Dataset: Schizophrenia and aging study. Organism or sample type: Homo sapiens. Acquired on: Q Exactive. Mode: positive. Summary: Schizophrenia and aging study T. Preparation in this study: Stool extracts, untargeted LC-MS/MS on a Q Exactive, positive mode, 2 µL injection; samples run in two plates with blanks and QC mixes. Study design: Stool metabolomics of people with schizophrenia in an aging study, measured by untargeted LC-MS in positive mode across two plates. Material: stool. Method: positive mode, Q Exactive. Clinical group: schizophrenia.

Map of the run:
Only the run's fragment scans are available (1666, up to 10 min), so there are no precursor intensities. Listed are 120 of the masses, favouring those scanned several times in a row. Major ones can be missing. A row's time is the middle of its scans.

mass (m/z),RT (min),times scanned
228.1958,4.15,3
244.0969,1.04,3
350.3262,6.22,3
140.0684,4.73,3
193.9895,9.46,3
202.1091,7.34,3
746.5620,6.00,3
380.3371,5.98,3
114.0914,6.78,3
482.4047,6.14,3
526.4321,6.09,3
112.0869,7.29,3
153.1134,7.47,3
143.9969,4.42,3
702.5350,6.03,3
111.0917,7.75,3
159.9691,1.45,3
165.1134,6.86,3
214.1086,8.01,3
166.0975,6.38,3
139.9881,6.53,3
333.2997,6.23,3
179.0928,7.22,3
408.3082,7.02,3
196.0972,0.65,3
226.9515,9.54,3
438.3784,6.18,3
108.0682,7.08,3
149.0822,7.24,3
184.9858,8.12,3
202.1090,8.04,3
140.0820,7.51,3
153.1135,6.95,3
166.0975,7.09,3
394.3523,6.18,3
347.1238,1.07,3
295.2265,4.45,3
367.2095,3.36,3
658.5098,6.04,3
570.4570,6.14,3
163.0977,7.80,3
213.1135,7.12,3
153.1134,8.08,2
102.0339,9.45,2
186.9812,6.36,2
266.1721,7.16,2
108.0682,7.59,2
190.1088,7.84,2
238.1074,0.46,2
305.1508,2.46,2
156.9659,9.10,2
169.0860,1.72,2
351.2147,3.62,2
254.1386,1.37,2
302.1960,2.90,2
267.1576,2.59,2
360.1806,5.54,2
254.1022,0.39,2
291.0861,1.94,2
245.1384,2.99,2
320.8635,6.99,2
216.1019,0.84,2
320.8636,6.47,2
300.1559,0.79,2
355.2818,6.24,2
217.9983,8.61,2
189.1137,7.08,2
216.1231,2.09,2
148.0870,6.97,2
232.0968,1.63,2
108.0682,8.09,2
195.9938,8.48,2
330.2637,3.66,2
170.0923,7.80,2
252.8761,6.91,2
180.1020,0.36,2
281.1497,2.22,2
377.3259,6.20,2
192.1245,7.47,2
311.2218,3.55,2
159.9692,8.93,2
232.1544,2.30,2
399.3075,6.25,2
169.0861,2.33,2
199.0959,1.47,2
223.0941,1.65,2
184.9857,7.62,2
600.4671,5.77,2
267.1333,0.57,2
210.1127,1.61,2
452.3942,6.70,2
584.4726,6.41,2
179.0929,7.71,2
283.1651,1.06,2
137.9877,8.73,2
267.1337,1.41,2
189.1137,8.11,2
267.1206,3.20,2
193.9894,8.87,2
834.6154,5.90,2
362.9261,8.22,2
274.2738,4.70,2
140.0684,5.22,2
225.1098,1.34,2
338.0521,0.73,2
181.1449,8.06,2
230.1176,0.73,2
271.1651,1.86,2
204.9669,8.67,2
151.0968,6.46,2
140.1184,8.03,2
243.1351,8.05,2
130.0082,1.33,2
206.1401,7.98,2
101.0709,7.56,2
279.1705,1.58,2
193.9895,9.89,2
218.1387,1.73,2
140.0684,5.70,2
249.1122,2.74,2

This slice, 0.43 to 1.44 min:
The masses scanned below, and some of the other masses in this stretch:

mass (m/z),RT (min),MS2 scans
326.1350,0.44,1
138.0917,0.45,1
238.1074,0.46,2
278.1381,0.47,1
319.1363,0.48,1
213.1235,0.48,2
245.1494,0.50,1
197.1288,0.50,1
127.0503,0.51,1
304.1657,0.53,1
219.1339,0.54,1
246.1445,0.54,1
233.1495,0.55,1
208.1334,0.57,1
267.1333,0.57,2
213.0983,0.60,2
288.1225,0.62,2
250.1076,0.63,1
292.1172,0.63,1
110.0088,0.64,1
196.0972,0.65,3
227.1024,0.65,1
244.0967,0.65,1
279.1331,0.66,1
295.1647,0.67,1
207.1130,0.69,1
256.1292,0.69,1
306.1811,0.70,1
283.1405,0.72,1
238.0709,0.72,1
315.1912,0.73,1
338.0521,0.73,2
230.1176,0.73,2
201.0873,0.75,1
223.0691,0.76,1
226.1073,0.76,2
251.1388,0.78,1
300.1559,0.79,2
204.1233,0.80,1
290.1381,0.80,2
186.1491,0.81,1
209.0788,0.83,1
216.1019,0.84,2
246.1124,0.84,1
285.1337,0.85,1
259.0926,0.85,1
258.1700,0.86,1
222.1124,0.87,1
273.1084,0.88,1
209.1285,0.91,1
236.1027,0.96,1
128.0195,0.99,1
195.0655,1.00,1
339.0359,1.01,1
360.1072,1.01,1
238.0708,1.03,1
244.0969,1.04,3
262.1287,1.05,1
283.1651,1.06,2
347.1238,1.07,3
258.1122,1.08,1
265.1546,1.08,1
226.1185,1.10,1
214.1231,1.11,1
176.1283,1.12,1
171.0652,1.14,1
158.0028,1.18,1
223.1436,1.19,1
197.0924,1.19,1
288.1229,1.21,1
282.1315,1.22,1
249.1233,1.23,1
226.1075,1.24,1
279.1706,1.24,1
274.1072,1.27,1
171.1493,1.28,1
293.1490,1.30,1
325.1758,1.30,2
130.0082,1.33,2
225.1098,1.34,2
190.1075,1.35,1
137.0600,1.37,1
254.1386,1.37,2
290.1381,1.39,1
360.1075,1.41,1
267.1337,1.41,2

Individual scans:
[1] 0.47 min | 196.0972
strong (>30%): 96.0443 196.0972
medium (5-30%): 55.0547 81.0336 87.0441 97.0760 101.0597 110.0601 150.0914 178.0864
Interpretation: C10H14NO3+; most likely C10H13NO3 as [M+H]+. No structure assigned.
Annotated peaks:
m/z 55.0547 C4H7+
m/z 81.0336 C5H5O+
m/z 87.0441 C4H7O2+
m/z 96.0443 C5H6NO+
m/z 101.0597 C5H9O2+ loss of C5H5NO
m/z 110.0601 C6H8NO+ loss of C4H6O2
m/z 150.0914 C9H12NO+ loss of CH2O2
m/z 178.0864 C10H12NO2+ loss of H2O
m/z 196.0972 precursor

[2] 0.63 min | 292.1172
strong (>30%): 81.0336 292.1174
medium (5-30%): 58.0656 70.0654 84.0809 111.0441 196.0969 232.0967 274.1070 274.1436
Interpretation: Best ion formula, uncertain: C15H18NO5+.
Annotated peaks:
m/z 58.0656 C3H8N+
m/z 70.0654 C4H8N+
m/z 81.0336 C5H5O+
m/z 84.0809 C5H10N+
m/z 111.0441 C6H7O2+
m/z 196.0969 C10H14NO3+ loss of C5H4O2
m/z 232.0967 C13H14NO3+ loss of C2H4O2
m/z 274.1070 C15H16NO4+ loss of H2O
m/z 292.1174 precursor

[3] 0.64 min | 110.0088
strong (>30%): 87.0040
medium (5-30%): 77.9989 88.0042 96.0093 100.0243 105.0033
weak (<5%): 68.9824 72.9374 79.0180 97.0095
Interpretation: Likely magnesium adduct ion: MgC3H4NO2+.

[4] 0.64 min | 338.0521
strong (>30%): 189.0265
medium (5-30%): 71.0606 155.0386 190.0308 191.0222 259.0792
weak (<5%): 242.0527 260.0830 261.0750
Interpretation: famotidine, NC(N)=Nc1nc(CSCCC(N)=NS(N)(=O)=O)cs1; C8H15N7O2S3, [M+H]+. No standard was run.
Ranked candidates for C8H15N7O2S3 [M+H]+:
famotidine, NC(N)=Nc1nc(CSCCC(N)=NS(N)(=O)=O)cs1: 95%
none of these: 5%
Annotated peaks:
m/z 71.0606 C3H7N2+
m/z 155.0386 C5H7N4S+
m/z 189.0265 C5H9N4S2+
m/z 259.0792 C8H15N6S2+ loss of HNO2S

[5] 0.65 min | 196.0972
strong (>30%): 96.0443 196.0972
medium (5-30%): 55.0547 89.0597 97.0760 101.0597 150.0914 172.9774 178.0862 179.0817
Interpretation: Best ion formula, uncertain: C10H14NO3+.
Annotated peaks:
m/z 55.0547 C4H7+
m/z 89.0597 C4H9O2+
m/z 96.0443 C5H6NO+
m/z 101.0597 C5H9O2+ loss of C5H5NO
m/z 150.0914 C9H12NO+ loss of CH2O2
m/z 178.0862 C10H12NO2+ loss of H2O
m/z 196.0972 precursor

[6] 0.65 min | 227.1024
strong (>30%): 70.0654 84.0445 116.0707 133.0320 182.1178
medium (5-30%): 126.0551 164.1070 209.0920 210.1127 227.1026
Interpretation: C10H15N2O4+; most likely C10H14N2O4 as [M+H]+. No structure assigned. Class: Carboxylic acids and derivatives.
Ranked candidates for C10H14N2O4 [M+H]+:
PyroGlu-Pro, O=C1CCC(C(=O)N2CCCC2C(=O)O)N1: 19%
O=C(O)C1CCC(=O)N1C(=O)C1CCCN1: 6%
none of these: 75%
Annotated peaks:
m/z 70.0654 C4H8N+
m/z 84.0445 C4H6NO+
m/z 116.0707 C5H10NO2+
m/z 126.0551 C6H8NO2+
m/z 209.0920 C10H13N2O3+ loss of H2O
m/z 227.1026 precursor

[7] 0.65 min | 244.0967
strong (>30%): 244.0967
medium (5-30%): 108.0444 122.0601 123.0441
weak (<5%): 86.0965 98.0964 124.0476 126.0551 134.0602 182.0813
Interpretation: C14H14NO3+; most likely C14H13NO3 as [M+H]+. No structure assigned.
Annotated peaks:
m/z 108.0444 C6H6NO+
m/z 122.0601 C7H8NO+
m/z 123.0441 C7H7O2+
m/z 126.0551 C6H8NO2+
m/z 134.0602 C8H8NO+
m/z 244.0967 precursor

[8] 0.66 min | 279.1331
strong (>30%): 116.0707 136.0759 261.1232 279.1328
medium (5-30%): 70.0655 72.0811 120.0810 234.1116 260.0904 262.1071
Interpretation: Ion formula C14H19N2O4+; adduct and structure open.
Annotated peaks:
m/z 70.0655 C4H8N+
m/z 72.0811 C4H10N+
m/z 116.0707 C5H10NO2+
m/z 120.0810 C8H10N+
m/z 136.0759 C8H10NO+
m/z 234.1116 C13H16NO3+ loss of CH3NO
m/z 261.1232 C14H17N2O3+ loss of H2O
m/z 262.1071 C14H16NO4+ loss of NH3
m/z 279.1328 precursor

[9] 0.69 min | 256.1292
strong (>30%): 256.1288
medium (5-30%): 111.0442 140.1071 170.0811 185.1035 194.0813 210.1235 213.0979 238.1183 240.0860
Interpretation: Best ion formula, uncertain: C11H18N3O4+.
Annotated peaks:
m/z 111.0442 C6H7O2+
m/z 140.1071 C8H14NO+
m/z 170.0811 C8H12NO3+ loss of C3H6N2O
m/z 194.0813 C10H12NO3+ loss of CH6N2O
m/z 210.1235 C10H16N3O2+ loss of CH2O2
m/z 238.1183 C11H16N3O3+ loss of H2O
m/z 256.1288 precursor

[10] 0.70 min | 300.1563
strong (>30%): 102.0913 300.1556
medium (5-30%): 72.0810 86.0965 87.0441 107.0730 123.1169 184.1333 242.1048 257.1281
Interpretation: Best ion formula, uncertain: C13H22N3O5+. This scan alone may not settle the call.
Annotated peaks:
m/z 72.0810 C4H10N+
m/z 86.0965 C5H12N+
m/z 87.0441 C4H7O2+
m/z 102.0913 C5H12NO+
m/z 123.1169 C9H15+
m/z 184.1333 C10H18NO2+
m/z 300.1556 precursor

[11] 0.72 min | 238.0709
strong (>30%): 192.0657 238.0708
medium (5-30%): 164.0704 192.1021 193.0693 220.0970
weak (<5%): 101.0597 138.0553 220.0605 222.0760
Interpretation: Ion formula C11H12NO5+; adduct and structure open.
Annotated peaks:
m/z 164.0704 C9H10NO2+ loss of C2H2O3
m/z 192.0657 C10H10NO3+ loss of CH2O2
m/z 238.0708 precursor

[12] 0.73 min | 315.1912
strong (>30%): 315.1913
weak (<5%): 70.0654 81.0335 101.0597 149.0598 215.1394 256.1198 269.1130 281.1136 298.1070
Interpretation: Best ion formula, uncertain: C15H27N2O5+. This ion alone may not settle the call.
Annotated peaks:
m/z 70.0654 C4H8N+
m/z 81.0335 C5H5O+
m/z 101.0597 C5H9O2+
m/z 149.0598 C9H9O2+
m/z 215.1394 C10H19N2O3+
m/z 315.1913 precursor

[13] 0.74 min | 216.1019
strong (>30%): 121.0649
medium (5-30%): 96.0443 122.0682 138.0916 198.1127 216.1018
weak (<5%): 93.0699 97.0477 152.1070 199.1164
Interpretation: Best ion formula, uncertain: C13H14NO2+.
Annotated peaks:
m/z 96.0443 C5H6NO+
m/z 121.0649 C8H9O+ loss of C5H5NO
m/z 216.1018 precursor

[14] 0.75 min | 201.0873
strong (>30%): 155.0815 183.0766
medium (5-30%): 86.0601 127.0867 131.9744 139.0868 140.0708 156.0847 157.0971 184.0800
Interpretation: C8H13N2O4+; most likely C8H12N2O4 as [M+H]+. No structure assigned.
Annotated peaks:
m/z 86.0601 C4H8NO+
m/z 127.0867 C6H11N2O+ loss of C2H2O3
m/z 139.0868 C7H11N2O+ loss of CH2O3
m/z 140.0708 C7H10NO2+ loss of CH3NO2
m/z 155.0815 C7H11N2O2+ loss of CH2O2
m/z 157.0971 C7H13N2O2+ loss of CO2
m/z 183.0766 C8H11N2O3+ loss of H2O

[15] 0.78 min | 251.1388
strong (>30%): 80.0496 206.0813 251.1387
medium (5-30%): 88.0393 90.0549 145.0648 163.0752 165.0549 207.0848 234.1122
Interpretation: Ion formula C13H19N2O3+; adduct and structure open.
Annotated peaks:
m/z 80.0496 C5H6N+
m/z 88.0393 C3H6NO2+
m/z 90.0549 C3H8NO2+
m/z 145.0648 C10H9O+
m/z 163.0752 C10H11O2+ loss of C3H8N2O
m/z 165.0549 C9H9O3+ loss of C4H10N2
m/z 206.0813 C11H12NO3+ loss of C2H7N
m/z 234.1122 C13H16NO3+ loss of NH3
m/z 251.1387 precursor

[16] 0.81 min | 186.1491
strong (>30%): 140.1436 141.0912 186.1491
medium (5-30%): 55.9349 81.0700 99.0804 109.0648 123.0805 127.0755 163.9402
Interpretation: C10H20NO2+; most likely C10H19NO2 as [M+H]+. No structure assigned. Class: Carboxylic acids and derivatives.
Annotated peaks:
m/z 81.0700 C6H9+
m/z 99.0804 C6H11O+ loss of C4H9NO
m/z 109.0648 C7H9O+
m/z 123.0805 C8H11O+
m/z 127.0755 C7H11O2+ loss of C3H9N
m/z 140.1436 C9H18N+ loss of CH2O2
m/z 141.0912 C8H13O2+ loss of C2H7N
m/z 186.1491 precursor

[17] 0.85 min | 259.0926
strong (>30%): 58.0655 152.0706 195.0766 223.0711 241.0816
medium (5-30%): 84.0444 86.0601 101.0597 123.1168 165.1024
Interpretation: C10H15N2O6+; most likely C10H14N2O6 as [M+H]+. No structure assigned.
Ranked candidates for C10H14N2O6 [M+H]+:
O=C(O)CCC1N=C(O)C(CCC(=O)O)N=C1O: 44%
PyroGlu-Glu, O=C(O)CCC(NC(=O)C1CCC(=O)N1)C(=O)O: 6%
none of these: 50%
Annotated peaks:
m/z 58.0655 C3H8N+
m/z 84.0444 C4H6NO+
m/z 86.0601 C4H8NO+
m/z 101.0597 C5H9O2+
m/z 123.1168 C9H15+
m/z 152.0706 C8H10NO2+
m/z 195.0766 C9H11N2O3+ loss of CH2O2 + H2O
m/z 223.0711 C10H11N2O4+ loss of 2 H2O
m/z 241.0816 C10H13N2O5+ loss of H2O

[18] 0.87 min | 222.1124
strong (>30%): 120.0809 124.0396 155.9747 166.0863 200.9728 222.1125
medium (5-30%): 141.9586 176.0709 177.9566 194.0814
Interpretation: Ion formula C12H16NO3+; adduct and structure open.
Annotated peaks:
m/z 120.0809 C8H10N+
m/z 124.0396 C6H6NO2+ loss of C6H10O
m/z 166.0863 C9H12NO2+ loss of C3H4O
m/z 176.0709 C10H10NO2+ loss of C2H6O
m/z 194.0814 C10H12NO3+ loss of C2H4
m/z 222.1125 precursor

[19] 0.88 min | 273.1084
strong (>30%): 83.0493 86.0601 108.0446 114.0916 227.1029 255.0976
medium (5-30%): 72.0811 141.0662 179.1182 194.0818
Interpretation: C11H17N2O6+; most likely C11H16N2O6 as [M+H]+. No structure assigned.
Annotated peaks:
m/z 72.0811 C4H10N+
m/z 83.0493 C5H7O+
m/z 86.0601 C4H8NO+
m/z 108.0446 C6H6NO+
m/z 114.0916 C6H12NO+
m/z 141.0662 C6H9N2O2+
m/z 194.0818 C10H12NO3+ loss of CH5NO3
m/z 227.1029 C10H15N2O4+ loss of CH2O2
m/z 255.0976 C11H15N2O5+ loss of H2O

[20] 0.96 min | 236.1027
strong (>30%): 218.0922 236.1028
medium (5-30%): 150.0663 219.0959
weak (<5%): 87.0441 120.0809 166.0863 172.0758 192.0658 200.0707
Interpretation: C11H14N3O3+; most likely C11H13N3O3 as [M+H]+. No structure assigned. Class: Carboxylic acids and derivatives.
Ranked candidates for C11H13N3O3 [M+H]+:
4-[(2-oxo-1,3-dihydrobenzimidazol-5-yl)amino]butanoic acid, O=C(O)CCCNc1ccc2[nH]c(=O)[nH]c2c1: 49%
none of these: 51%
Annotated peaks:
m/z 87.0441 C4H7O2+
m/z 120.0809 C8H10N+
m/z 150.0663 C7H8N3O+ loss of C4H6O2
m/z 166.0863 C9H12NO2+ loss of C2H2N2O
m/z 192.0658 C10H10NO3+ loss of CH4N2
m/z 218.0922 C11H12N3O2+ loss of H2O
m/z 236.1028 precursor

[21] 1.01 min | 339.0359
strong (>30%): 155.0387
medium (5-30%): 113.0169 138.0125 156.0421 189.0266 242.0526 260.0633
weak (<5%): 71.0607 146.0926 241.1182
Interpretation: [M+H]+ of C8H14N6O3S3; best candidate, uncertain: NC(N)=Nc1nc(CSCCC(=O)NS(N)(=O)=O)cs1.
Ranked candidates for C8H14N6O3S3 [M+H]+:
NC(N)=Nc1nc(CSCCC(=O)NS(N)(=O)=O)cs1: 67%
NC(N)=Nc1nc(CSCCC(N)=NS(=O)(=O)O)cs1: 14%
none of these: 19%
Annotated peaks:
m/z 113.0169 C4H5N2S+
m/z 138.0125 C5H4N3S+
m/z 146.0926 C5H12N3O2+
m/z 155.0387 C5H7N4S+
m/z 189.0266 C5H9N4S2+
m/z 242.0526 C8H12N5S2+ loss of H3NO3S
m/z 260.0633 C8H14N5OS2+ loss of HNO2S

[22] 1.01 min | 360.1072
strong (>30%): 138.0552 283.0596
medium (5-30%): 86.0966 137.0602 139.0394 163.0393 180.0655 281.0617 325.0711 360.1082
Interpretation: C18H18NO7+; most likely C18H17NO7 as [M+H]+. No structure assigned.
Annotated peaks:
m/z 137.0602 C8H9O2+
m/z 138.0552 C7H8NO2+
m/z 139.0394 C7H7O3+
m/z 163.0393 C9H7O3+
m/z 180.0655 C9H10NO3+
m/z 283.0596 C16H11O5+ loss of C2H7NO2
m/z 325.0711 C18H13O6+ loss of H2O + NH3
m/z 360.1082 precursor

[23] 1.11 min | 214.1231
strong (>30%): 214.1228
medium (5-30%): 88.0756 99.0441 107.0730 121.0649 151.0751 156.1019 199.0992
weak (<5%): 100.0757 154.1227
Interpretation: Best ion formula, uncertain: C14H16NO+. This scan alone may not settle the call.

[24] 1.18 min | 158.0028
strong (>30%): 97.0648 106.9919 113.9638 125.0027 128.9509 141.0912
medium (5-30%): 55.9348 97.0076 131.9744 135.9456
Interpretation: Likely iron adduct ion: FeC5H10O2+.

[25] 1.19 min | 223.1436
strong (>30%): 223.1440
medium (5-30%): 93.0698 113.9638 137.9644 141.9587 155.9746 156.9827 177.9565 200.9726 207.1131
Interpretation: Best ion formula, uncertain: C12H19N2O2+. The call may need more than this one scan.

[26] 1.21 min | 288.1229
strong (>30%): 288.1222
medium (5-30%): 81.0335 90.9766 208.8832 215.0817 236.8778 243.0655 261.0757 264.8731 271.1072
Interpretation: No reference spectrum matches. No formula scored well. Neutral losses: C2H7N to 243.0655. Low-mass fragments fit 81.0335 C5H5O+.

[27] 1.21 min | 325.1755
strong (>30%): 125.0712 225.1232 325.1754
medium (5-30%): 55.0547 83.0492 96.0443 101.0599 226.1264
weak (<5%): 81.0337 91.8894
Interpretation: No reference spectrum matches. Ranked ion formulas (unconfirmed): C16H25N2O5+, score 0.42. Low-mass fragments fit 125.0712 C6H9N2O+, 101.0599 C5H9O2+, 96.0443 C5H6NO+, 83.0492 C5H7O+, 81.0337 C5H5O+, 55.0547 C4H7+.

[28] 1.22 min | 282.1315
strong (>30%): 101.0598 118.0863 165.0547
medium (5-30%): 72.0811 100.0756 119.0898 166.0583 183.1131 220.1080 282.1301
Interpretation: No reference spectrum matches. No formula scored well. Low-mass fragments fit 118.0863 C5H12NO2+, 101.0598 C5H9O2+, 100.0756 C5H10NO+, 72.0811 C4H10N+.

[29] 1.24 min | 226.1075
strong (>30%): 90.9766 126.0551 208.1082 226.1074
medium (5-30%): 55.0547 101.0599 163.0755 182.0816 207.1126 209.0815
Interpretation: C11H16NO4+; most likely C11H15NO4 as [M+H]+. No structure assigned.
Annotated peaks:
m/z 55.0547 C4H7+
m/z 101.0599 C5H9O2+
m/z 126.0551 C6H8NO2+
m/z 163.0755 C10H11O2+ loss of CH5NO2
m/z 182.0816 C9H12NO3+ loss of C2H4O
m/z 209.0815 C11H13O4+ loss of NH3
m/z 226.1074 precursor

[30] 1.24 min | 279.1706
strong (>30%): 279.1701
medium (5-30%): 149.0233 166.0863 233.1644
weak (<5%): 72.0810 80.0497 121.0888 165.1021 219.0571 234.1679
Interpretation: C15H23N2O3+; most likely C15H22N2O3 as [M+H]+. No structure assigned. Class: Carboxylic acids and derivatives.
Annotated peaks:
m/z 72.0810 C4H10N+
m/z 80.0497 C5H6N+
m/z 121.0888 C8H11N+•
m/z 149.0233 C8H5O3+
m/z 165.1021 C9H13N2O+
m/z 166.0863 C9H12NO2+
m/z 233.1644 C14H21N2O+ loss of CH2O2
m/z 279.1701 precursor

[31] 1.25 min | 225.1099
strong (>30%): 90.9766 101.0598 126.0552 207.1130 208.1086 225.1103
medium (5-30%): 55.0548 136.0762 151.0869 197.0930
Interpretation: Best ion formula, uncertain: C10H18NaO4+. This scan alone may not settle the call.

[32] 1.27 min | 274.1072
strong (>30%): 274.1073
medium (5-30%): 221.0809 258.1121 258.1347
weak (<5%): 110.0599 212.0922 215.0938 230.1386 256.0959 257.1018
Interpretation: Best ion formula, uncertain: C15H16NO4+.

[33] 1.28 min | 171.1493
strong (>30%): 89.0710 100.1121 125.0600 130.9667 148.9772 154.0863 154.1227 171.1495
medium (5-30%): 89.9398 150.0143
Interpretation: Best ion formula, uncertain: C9H19N2O+. Some main peaks are unassigned, so the spectrum may be mixed.

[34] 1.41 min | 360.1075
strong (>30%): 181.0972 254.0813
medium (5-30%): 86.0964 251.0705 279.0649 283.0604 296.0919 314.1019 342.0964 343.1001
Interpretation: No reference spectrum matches. No formula scored well. Neutral losses: H2O to 342.0964, CH2O2 to 314.1019, CH2O2 + H2O to 296.0919. Low-mass fragments fit 86.0964 C5H12N+. Possible markers: 86.0964 (leucine or isoleucine immonium).

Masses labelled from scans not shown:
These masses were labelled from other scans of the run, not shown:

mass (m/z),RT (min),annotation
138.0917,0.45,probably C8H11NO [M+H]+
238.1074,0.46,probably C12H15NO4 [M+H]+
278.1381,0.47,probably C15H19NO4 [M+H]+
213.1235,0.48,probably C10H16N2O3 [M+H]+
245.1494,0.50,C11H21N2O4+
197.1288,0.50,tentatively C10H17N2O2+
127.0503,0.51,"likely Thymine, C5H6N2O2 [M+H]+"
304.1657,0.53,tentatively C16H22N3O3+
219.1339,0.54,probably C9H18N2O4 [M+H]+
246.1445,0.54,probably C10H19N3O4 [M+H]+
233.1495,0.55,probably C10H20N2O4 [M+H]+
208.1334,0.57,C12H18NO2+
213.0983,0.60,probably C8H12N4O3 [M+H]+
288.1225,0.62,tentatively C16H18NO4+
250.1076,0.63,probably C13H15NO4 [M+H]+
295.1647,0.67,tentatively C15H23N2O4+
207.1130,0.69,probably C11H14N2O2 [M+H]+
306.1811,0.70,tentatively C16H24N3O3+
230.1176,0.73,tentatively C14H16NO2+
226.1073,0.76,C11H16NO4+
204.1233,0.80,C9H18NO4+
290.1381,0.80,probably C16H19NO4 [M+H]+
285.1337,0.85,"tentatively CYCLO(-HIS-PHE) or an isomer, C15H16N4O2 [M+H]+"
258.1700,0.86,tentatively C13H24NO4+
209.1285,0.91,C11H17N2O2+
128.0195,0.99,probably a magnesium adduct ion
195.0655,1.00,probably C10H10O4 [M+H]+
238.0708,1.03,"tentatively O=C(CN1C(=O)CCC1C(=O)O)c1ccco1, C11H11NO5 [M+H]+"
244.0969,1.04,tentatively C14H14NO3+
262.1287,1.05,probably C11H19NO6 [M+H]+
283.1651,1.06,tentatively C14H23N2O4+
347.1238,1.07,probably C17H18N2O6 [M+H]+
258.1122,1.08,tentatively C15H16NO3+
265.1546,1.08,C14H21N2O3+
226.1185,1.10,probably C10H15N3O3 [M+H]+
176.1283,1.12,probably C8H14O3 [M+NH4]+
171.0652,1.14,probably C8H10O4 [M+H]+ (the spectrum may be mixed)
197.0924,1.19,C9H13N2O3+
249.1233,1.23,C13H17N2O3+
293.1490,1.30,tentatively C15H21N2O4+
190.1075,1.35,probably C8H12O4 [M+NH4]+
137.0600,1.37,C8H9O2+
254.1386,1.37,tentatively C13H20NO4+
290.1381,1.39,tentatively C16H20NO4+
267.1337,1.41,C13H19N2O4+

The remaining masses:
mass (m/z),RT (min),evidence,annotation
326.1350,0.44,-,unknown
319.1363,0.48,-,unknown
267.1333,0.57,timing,probably [M+NH4]+ of the molecule that gives 250.1076 (C13H15NO4)
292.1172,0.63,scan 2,tentatively C15H18NO5+
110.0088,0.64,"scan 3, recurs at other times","probably a magnesium adduct ion (perhaps background, or a peak's tail)"
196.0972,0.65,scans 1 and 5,probably C10H13NO3 [M+H]+
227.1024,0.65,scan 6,probably C10H14N2O4 [M+H]+
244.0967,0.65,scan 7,probably C14H13NO3 [M+H]+
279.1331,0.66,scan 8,C14H19N2O4+
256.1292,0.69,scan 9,tentatively C11H18N3O4+
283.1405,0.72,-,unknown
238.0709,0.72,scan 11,C11H12NO5+
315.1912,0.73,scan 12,tentatively C15H27N2O5+
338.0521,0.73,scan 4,"famotidine, C8H15N7O2S3 [M+H]+"
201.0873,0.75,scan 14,probably C8H12N2O4 [M+H]+
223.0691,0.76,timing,probably [M+Na]+ of the molecule that gives 201.0873 (C8H12N2O4)
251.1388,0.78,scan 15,C13H19N2O3+
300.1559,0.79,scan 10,tentatively C13H22N3O5+
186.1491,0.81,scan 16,probably C10H19NO2 [M+H]+
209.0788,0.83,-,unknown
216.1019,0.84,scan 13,tentatively C13H14NO2+
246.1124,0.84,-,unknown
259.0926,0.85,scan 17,probably C10H14N2O6 [M+H]+
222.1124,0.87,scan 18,C12H16NO3+
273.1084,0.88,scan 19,probably C11H16N2O6 [M+H]+
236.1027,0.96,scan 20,probably C11H13N3O3 [M+H]+
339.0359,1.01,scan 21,"tentatively NC(N)=Nc1nc(CSCCC(=O)NS(N)(=O)=O)cs1, C8H14N6O3S3 [M+H]+"
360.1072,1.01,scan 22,probably C18H17NO7 [M+H]+
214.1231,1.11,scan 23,tentatively C14H16NO+
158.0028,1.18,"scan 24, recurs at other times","probably an iron adduct ion (perhaps background, or a peak's tail)"
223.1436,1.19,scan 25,tentatively C12H19N2O2+
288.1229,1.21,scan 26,unknown
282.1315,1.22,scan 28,unknown
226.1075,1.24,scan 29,probably C11H15NO4 [M+H]+
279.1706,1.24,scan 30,probably C15H22N2O3 [M+H]+
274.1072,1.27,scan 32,tentatively C15H16NO4+
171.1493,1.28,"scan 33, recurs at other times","tentatively C9H19N2O+ (the spectrum may be mixed) (perhaps background, or a peak's tail)"
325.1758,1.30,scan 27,unknown
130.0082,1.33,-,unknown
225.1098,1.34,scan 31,tentatively C10H18NaO4+
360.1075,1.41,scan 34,unknown

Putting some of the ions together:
- At 0.63 min, 2 masses probably come from one molecule, C13H15NO4: 250.1076 [M+H]+ and 267.1333 [M+NH4]+.
- At 0.75 min, 2 masses probably come from one molecule, C8H12N2O4: 201.0873 [M+H]+ and 223.0691 [M+Na]+.